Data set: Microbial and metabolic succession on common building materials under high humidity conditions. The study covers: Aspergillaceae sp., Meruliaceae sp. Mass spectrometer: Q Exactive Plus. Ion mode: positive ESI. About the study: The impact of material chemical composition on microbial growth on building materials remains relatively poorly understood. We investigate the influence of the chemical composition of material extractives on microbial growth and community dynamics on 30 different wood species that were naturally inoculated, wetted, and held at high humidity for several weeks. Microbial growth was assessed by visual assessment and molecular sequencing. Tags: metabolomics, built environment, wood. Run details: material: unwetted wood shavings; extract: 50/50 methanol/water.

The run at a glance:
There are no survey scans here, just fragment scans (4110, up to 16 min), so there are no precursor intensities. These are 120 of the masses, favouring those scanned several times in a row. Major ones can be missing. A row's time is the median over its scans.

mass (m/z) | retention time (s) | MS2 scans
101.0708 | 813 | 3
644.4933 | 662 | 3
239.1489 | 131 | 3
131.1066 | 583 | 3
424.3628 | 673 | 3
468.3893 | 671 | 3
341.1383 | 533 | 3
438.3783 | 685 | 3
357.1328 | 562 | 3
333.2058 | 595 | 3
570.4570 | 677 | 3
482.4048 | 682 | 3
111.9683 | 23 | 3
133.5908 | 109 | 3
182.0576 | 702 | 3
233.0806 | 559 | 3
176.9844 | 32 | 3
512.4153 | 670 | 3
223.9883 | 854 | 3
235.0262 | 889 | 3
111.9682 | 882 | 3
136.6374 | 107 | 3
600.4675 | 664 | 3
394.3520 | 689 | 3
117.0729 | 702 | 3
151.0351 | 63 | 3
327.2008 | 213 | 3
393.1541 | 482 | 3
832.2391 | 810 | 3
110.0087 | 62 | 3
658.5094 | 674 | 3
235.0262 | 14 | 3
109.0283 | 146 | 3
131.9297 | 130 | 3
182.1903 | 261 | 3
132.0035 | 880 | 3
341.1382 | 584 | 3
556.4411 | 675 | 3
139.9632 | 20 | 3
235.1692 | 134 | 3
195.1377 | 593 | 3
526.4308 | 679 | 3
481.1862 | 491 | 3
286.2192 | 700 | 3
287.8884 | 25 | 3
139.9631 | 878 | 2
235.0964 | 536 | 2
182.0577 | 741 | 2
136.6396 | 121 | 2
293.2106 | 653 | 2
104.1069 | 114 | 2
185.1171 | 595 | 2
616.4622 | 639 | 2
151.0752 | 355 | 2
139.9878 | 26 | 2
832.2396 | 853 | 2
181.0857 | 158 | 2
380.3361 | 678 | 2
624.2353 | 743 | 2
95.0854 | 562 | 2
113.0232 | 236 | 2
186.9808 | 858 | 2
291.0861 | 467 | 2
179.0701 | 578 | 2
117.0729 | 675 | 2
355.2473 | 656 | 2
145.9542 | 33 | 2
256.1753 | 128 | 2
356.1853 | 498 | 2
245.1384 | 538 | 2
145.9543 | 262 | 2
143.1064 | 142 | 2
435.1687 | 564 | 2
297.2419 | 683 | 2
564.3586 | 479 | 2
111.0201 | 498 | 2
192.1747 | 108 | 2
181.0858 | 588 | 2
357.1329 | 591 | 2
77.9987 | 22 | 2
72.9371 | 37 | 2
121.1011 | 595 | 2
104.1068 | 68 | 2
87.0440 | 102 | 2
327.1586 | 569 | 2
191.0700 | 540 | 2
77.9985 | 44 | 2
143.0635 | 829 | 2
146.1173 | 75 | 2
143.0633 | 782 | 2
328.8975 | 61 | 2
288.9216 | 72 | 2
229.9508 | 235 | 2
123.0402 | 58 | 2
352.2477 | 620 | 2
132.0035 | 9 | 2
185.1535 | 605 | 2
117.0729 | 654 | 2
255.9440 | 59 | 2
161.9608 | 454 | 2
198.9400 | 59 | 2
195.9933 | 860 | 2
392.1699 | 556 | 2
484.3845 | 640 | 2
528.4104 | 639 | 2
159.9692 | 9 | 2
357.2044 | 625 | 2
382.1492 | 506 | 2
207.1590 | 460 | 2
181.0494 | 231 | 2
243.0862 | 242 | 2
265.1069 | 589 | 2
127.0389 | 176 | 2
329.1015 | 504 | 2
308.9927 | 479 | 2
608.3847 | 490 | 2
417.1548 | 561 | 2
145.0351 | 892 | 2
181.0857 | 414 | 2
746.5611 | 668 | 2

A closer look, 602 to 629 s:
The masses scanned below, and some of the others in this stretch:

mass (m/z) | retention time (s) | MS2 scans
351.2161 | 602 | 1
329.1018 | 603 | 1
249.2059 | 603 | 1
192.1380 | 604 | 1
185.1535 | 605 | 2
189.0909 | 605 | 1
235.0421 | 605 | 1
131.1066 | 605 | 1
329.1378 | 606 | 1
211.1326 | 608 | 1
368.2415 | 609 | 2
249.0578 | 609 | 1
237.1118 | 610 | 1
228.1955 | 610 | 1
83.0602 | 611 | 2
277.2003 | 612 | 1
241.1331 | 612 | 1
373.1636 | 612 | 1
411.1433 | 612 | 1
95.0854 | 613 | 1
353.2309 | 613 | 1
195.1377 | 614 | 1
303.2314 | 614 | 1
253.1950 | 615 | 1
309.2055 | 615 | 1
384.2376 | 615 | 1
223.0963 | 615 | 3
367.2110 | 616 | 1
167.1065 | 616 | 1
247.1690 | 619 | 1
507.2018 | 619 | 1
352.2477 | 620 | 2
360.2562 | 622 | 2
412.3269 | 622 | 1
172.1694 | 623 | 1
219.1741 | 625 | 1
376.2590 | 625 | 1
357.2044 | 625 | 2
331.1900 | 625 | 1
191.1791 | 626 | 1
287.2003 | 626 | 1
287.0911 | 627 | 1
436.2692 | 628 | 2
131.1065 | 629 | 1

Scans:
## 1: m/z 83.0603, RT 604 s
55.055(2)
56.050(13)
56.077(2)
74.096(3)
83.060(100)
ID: Ion C4H7N2+, likely [M+H]+ of C4H6N2; structure open. (p = 0.96).
Ranked candidates for C4H6N2 [M+H]+: 0.38 Fomepizole, Cc1cn[nH]c1; 0.07 4-methylimidazole, Cc1cnc[nH]1; 0.55 not listed
Annotated peaks: 56.050 C3H6N+ loss of HCN; 83.060 precursor

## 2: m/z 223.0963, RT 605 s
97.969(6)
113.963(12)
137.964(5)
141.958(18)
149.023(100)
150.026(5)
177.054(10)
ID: Tentatively Diethyl phthalate, CCOC(=O)c1ccccc1C(=O)OCC (C12H14O4, [M+H]+). (p = 0.63). Likely class: Benzene and substituted derivatives.
Ranked candidates for C12H14O4 [M+H]+: 0.63 Diethyl phthalate, CCOC(=O)c1ccccc1C(=O)OCC; 0.37 not listed
Annotated peaks: 149.023 C8H5O3+ loss of C4H10O; 177.054 C10H9O3+ loss of C2H6O

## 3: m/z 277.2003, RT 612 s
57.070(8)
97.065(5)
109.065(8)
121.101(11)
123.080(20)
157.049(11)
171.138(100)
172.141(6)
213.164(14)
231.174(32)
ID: Ion C14H29O5+, likely [M+H]+ of C14H28O5; structure open. (p = 0.86). Likely class: Fatty Acyls. A better scan would help confirm this.
Ranked candidates for C14H28O5 [M+H]+: 0.38 2-[2-(2-hydroxyethoxy)ethoxy]ethyl octanoate, CCCCCCCC(=O)OCCOCCOCCO; 0.62 not listed
Annotated peaks: 57.070 C4H9+; 97.065 C6H9O+; 109.065 C7H9O+; 121.101 C9H13+; 123.080 C8H11O+; 171.138 C10H19O2+

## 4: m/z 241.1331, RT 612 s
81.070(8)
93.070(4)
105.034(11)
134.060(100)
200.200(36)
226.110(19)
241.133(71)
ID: Ion C15H17N2O+, likely [M+H]+ of C15H16N2O; structure open. (p = 0.99). Likely class: Benzene and substituted derivatives.
Ranked candidates for C15H16N2O [M+H]+: 0.35 bis[4-(methylamino)phenyl]methanone, CNc1ccc(C(=O)c2ccc(NC)cc2)cc1; 0.12 1,3-Dimethyl-1,3-diphenylurea, CN(C(=O)N(C)c1ccccc1)c1ccccc1; 0.53 not listed
Annotated peaks: 81.070 C6H9+; 93.070 C7H9+; 105.034 C7H5O+; 134.060 C8H8NO+; 226.110 C14H14N2O+•; 241.133 precursor

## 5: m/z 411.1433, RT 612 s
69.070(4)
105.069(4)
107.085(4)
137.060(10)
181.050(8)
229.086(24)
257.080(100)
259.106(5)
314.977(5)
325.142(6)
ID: Tentative composition C23H23O7+. (p = 0.57).
Ranked candidates for C23H22O7 [M+H]+: 0.37 Sumatrol, C=C(C)C1Cc2c(cc(O)c3c2OC2COc4cc(OC)c(OC)cc4C2C3=O)O1; 0.08 Amorphigenin, C=C(CO)C1Cc2c(ccc3c2OC2COc4cc(OC)c(OC)cc4C2C3=O)O1; 0.04 C=C(C)C(=O)Cc1c(O)ccc2c1OC1COc3cc(OC)c(OC)cc3C1C2=O; 0.51 not listed
Annotated peaks: 69.070 C5H9+; 105.069 C8H9+; 107.085 C8H11+; 137.060 C8H9O2+; 181.050 C9H9O4+; 229.086 C14H13O3+; 257.080 C15H13O4+; 325.142 C20H21O4+ loss of C3H2O3

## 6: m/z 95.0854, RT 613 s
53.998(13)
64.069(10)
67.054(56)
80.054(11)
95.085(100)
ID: The ion is C7H11+. (p = 0.97).
Annotated peaks: 67.054 C5H7+ loss of C2H4; 95.085 precursor

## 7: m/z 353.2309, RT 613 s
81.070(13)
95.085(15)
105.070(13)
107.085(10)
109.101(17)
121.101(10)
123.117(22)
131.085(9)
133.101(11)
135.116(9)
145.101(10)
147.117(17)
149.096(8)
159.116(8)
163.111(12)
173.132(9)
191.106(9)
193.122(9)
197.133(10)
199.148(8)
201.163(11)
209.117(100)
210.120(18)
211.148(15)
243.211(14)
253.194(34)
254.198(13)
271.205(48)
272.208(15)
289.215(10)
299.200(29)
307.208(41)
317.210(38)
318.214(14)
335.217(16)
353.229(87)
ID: Mass differences fit 2 H2O to 317.210, 3 H2O to 299.200. Small ions: 173.132 C13H17+, 159.116 C12H15+, 147.117 C11H15+, 145.101 C11H13+, 135.116 C10H15+, 133.101 C10H13+, 131.085 C10H11+, 123.117 C9H15+, 121.101 C9H13+, 109.101 C8H13+, 107.085 C8H11+, 105.070 C8H9+, 95.085 C7H11+, 81.070 C6H9+.

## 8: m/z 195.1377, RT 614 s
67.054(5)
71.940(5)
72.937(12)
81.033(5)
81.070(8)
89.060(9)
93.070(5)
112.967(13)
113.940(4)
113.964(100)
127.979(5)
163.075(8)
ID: Ion C12H19O2+, likely [M+H]+ of C12H18O2; structure open. Much of the strong signal is not assigned to this ion.

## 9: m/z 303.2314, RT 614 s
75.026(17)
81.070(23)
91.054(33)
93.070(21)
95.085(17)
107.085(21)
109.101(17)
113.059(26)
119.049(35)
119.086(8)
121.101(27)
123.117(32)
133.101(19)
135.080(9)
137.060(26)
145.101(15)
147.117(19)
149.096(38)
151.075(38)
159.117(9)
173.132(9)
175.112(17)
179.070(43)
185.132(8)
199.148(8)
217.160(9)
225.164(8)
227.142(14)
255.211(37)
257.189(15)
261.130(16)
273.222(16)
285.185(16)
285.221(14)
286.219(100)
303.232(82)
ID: The ion is C20H31O2+. (p = 0.98).
Annotated peaks: 81.070 C6H9+; 91.054 C7H7+; 93.070 C7H9+; 95.085 C7H11+; 107.085 C8H11+; 109.101 C8H13+; 113.059 C6H9O2+; 119.049 C8H7O+; 119.086 C9H11+; 121.101 C9H13+; 123.117 C9H15+; 133.101 C10H13+; 135.080 C9H11O+; 137.060 C8H9O2+; 145.101 C11H13+; 147.117 C11H15+; 149.096 C10H13O+; 151.075 C9H11O2+; 159.117 C12H15+; 173.132 C13H17+; 175.112 C12H15O+; 185.132 C14H17+; 199.148 C15H19+; 217.160 C15H21O+ loss of C5H10O; 225.164 C17H21+; 255.211 C19H27+ loss of CH4O2; 257.189 C18H25O+ loss of C2H6O; 273.222 C19H29O+ loss of CH2O; 285.221 C20H29O+ loss of H2O; 303.232 precursor

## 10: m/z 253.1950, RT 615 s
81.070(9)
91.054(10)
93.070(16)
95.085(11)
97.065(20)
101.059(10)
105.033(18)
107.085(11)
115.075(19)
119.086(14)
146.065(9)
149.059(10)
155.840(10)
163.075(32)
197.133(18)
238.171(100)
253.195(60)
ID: Tentative composition C19H25+. (p = 0.79).
Annotated peaks: 81.070 C6H9+; 91.054 C7H7+; 93.070 C7H9+; 95.085 C7H11+; 107.085 C8H11+; 119.086 C9H11+; 197.133 C15H17+ loss of C4H8; 238.171 C18H22+•; 253.195 precursor

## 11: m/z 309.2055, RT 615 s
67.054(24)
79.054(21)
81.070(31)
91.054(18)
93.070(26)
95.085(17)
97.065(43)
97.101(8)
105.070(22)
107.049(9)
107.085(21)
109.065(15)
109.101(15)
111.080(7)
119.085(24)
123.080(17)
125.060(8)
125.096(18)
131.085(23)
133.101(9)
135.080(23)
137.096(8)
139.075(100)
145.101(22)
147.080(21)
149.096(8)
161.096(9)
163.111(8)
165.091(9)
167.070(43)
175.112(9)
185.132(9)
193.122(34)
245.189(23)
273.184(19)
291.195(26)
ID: The ion is C18H29O4+. (p = 1.00).
Annotated peaks: 67.054 C5H7+; 79.054 C6H7+; 81.070 C6H9+; 91.054 C7H7+; 93.070 C7H9+; 95.085 C7H11+; 97.065 C6H9O+; 97.101 C7H13+; 105.070 C8H9+; 107.049 C7H7O+; 107.085 C8H11+; 109.065 C7H9O+; 109.101 C8H13+; 111.080 C7H11O+; 119.085 C9H11+; 123.080 C8H11O+; 125.060 C7H9O2+; 125.096 C8H13O+; 131.085 C10H11+; 133.101 C10H13+; 135.080 C9H11O+; 137.096 C9H13O+; 139.075 C8H11O2+; 145.101 C11H13+; 147.080 C10H11O+; 149.096 C10H13O+; 161.096 C11H13O+; 163.111 C11H15O+; 165.091 C10H13O2+; 167.070 C9H11O3+; 175.112 C12H15O+; 193.122 C12H17O2+; 245.189 C17H25O+ loss of CH2O2 + H2O; 273.184 C18H25O2+ loss of 2 H2O; 291.195 C18H27O3+ loss of H2O

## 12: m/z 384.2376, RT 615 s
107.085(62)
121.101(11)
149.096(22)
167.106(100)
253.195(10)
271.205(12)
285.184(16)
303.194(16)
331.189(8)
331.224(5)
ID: Level 3: related to the [M+NH4]+ ion of 9-hydroxy-7-(2-hydroxypropan-2-yl)-1,4a-dimethyl-2,3,4,9,10,10a-hexahydrophenanthrene-1-carboxylic acid, CC(C)(O)c1ccc2c(c1)C(O)CC1C(C)(C(=O)O)CCCC21C, with +H2O2 (+34.0055 Da). Ion C20H34NO6+, neutral C20H30O6. The formula is firmer than the structure.
Annotated peaks: 107.085 C8H11+; 121.101 C9H13+; 149.096 C10H13O+; 167.106 C10H15O2+; 285.184 C19H25O2+; 303.194 C19H27O3+; 331.189 C20H27O4+ loss of 2 H2O + NH3

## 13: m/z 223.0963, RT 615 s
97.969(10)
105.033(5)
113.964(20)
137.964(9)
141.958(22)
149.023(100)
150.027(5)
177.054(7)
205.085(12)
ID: Tentatively Diethyl phthalate, CCOC(=O)c1ccccc1C(=O)OCC (C12H14O4, [M+H]+). (p = 0.63). Likely class: Benzene and substituted derivatives.
Ranked candidates for C12H14O4 [M+H]+: 0.63 Diethyl phthalate, CCOC(=O)c1ccccc1C(=O)OCC; 0.37 not listed
Annotated peaks: 105.033 C7H5O+; 149.023 C8H5O3+ loss of C4H10O; 177.054 C10H9O3+ loss of C2H6O; 205.085 C12H13O3+ loss of H2O

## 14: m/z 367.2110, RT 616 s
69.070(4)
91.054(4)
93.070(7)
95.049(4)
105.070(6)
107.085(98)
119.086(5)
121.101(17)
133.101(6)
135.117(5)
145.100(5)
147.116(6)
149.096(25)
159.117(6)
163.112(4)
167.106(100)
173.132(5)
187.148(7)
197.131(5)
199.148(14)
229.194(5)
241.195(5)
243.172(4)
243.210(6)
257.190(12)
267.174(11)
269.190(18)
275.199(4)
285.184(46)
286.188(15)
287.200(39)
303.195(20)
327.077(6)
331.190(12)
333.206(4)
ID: Appears at about the same time as scan 12, and the two masses fit one molecule, C20H30O6, as [M+NH4]+ there and [M+H]+ here. So this ion is probably C20H31O6+.
Annotated peaks: 69.070 C5H9+; 91.054 C7H7+; 93.070 C7H9+; 95.049 C6H7O+; 105.070 C8H9+; 107.085 C8H11+; 119.086 C9H11+; 121.101 C9H13+; 133.101 C10H13+; 135.117 C10H15+; 145.100 C11H13+; 147.116 C11H15+; 149.096 C10H13O+; 159.117 C12H15+; 163.112 C11H15O+; 167.106 C10H15O2+; 173.132 C13H17+; 187.148 C14H19+; 199.148 C15H19+; 229.194 C17H25+; 241.195 C18H25+; 243.210 C18H27+; 257.190 C18H25O+; 267.174 C19H23O+; 269.190 C19H25O+; 275.199 C18H27O2+ loss of C2H4O4; 285.184 C19H25O2+; 287.200 C19H27O2+ loss of CH4O4; 303.195 C19H27O3+ loss of CH2O2 + H2O; 331.190 C20H27O4+ loss of 2 H2O

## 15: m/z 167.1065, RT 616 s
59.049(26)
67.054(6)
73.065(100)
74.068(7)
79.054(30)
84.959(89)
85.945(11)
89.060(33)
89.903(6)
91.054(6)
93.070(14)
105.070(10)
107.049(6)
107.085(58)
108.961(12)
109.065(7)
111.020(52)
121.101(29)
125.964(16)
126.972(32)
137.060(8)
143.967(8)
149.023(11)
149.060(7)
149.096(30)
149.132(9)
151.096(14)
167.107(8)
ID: The ion is C10H15O2+. (p = 0.93).
Annotated peaks: 59.049 C3H7O+; 67.054 C5H7+; 73.065 C4H9O+ loss of C6H6O; 79.054 C6H7+ loss of C4H8O2; 91.054 C7H7+ loss of C3H8O2; 93.070 C7H9+ loss of C3H6O2; 105.070 C8H9+ loss of C2H6O2; 107.049 C7H7O+ loss of C3H8O; 107.085 C8H11+ loss of C2H4O2; 109.065 C7H9O+ loss of C3H6O; 121.101 C9H13+ loss of CH2O2; 137.060 C8H9O2+ loss of C2H6; 149.096 C10H13O+ loss of H2O; 167.107 precursor

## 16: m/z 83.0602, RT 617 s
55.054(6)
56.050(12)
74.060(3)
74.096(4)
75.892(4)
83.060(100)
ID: Ion C4H7N2+, likely [M+H]+ of C4H6N2; structure open.

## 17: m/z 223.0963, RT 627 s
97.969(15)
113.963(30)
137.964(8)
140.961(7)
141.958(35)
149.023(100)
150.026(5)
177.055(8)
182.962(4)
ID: Tentatively Diethyl phthalate, CCOC(=O)c1ccccc1C(=O)OCC (C12H14O4, [M+H]+). (p = 0.63). Likely class: Benzene and substituted derivatives.
Ranked candidates for C12H14O4 [M+H]+: 0.63 Diethyl phthalate, CCOC(=O)c1ccccc1C(=O)OCC; 0.37 not listed
Annotated peaks: 149.023 C8H5O3+ loss of C4H10O; 177.055 C10H9O3+ loss of C2H6O

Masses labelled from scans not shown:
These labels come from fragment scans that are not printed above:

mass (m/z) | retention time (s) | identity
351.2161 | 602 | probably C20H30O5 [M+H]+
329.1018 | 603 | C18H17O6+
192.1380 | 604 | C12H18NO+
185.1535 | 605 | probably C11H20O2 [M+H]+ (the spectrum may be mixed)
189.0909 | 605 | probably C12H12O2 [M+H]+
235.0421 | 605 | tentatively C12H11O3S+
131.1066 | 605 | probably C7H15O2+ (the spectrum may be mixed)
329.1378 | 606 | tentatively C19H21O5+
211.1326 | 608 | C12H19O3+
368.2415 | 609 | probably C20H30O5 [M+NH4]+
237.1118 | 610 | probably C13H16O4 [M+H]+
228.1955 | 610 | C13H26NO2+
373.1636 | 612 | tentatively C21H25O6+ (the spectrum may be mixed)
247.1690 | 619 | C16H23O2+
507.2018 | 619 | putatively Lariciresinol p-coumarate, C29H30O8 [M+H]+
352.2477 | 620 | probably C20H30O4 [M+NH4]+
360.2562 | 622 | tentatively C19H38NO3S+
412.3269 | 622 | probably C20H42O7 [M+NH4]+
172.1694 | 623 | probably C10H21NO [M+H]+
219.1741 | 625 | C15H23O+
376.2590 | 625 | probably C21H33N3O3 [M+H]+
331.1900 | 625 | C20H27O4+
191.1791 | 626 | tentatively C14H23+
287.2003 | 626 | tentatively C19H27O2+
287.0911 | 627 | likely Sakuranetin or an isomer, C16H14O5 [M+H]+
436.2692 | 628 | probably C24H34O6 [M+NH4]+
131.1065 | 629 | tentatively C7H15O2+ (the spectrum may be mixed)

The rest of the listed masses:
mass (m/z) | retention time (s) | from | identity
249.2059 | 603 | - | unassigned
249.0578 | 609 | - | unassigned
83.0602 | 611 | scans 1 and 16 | probably C4H6N2 [M+H]+
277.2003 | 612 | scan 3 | probably C14H28O5 [M+H]+
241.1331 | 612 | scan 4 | probably C15H16N2O [M+H]+
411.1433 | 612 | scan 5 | tentatively C23H23O7+
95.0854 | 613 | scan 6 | C7H11+
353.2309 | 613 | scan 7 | unassigned
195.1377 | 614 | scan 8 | probably C12H18O2 [M+H]+ (the spectrum may be mixed)
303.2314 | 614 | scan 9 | C20H31O2+
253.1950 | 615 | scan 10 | tentatively C19H25+
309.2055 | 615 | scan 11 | C18H29O4+
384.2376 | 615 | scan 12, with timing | probably [M+NH4]+ of the molecule that gives 367.2110 (C20H30O6)
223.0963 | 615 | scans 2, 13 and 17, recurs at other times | tentatively Diethyl phthalate, C12H14O4 [M+H]+, usually a lab contaminant (perhaps background, or a peak's tail)
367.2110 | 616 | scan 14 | probably C20H30O6 [M+H]+
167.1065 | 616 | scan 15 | C10H15O2+
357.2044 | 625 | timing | probably [M+Na]+ of the molecule that gives 352.2477 (C20H30O4)

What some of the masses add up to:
- At 616 s, 2 masses probably come from one molecule, C20H30O6: 367.2110 [M+H]+ and 384.2376 [M+NH4]+.
- At 620 s, 2 masses probably come from one molecule, C20H30O4: 352.2477 [M+NH4]+ and 357.2044 [M+Na]+.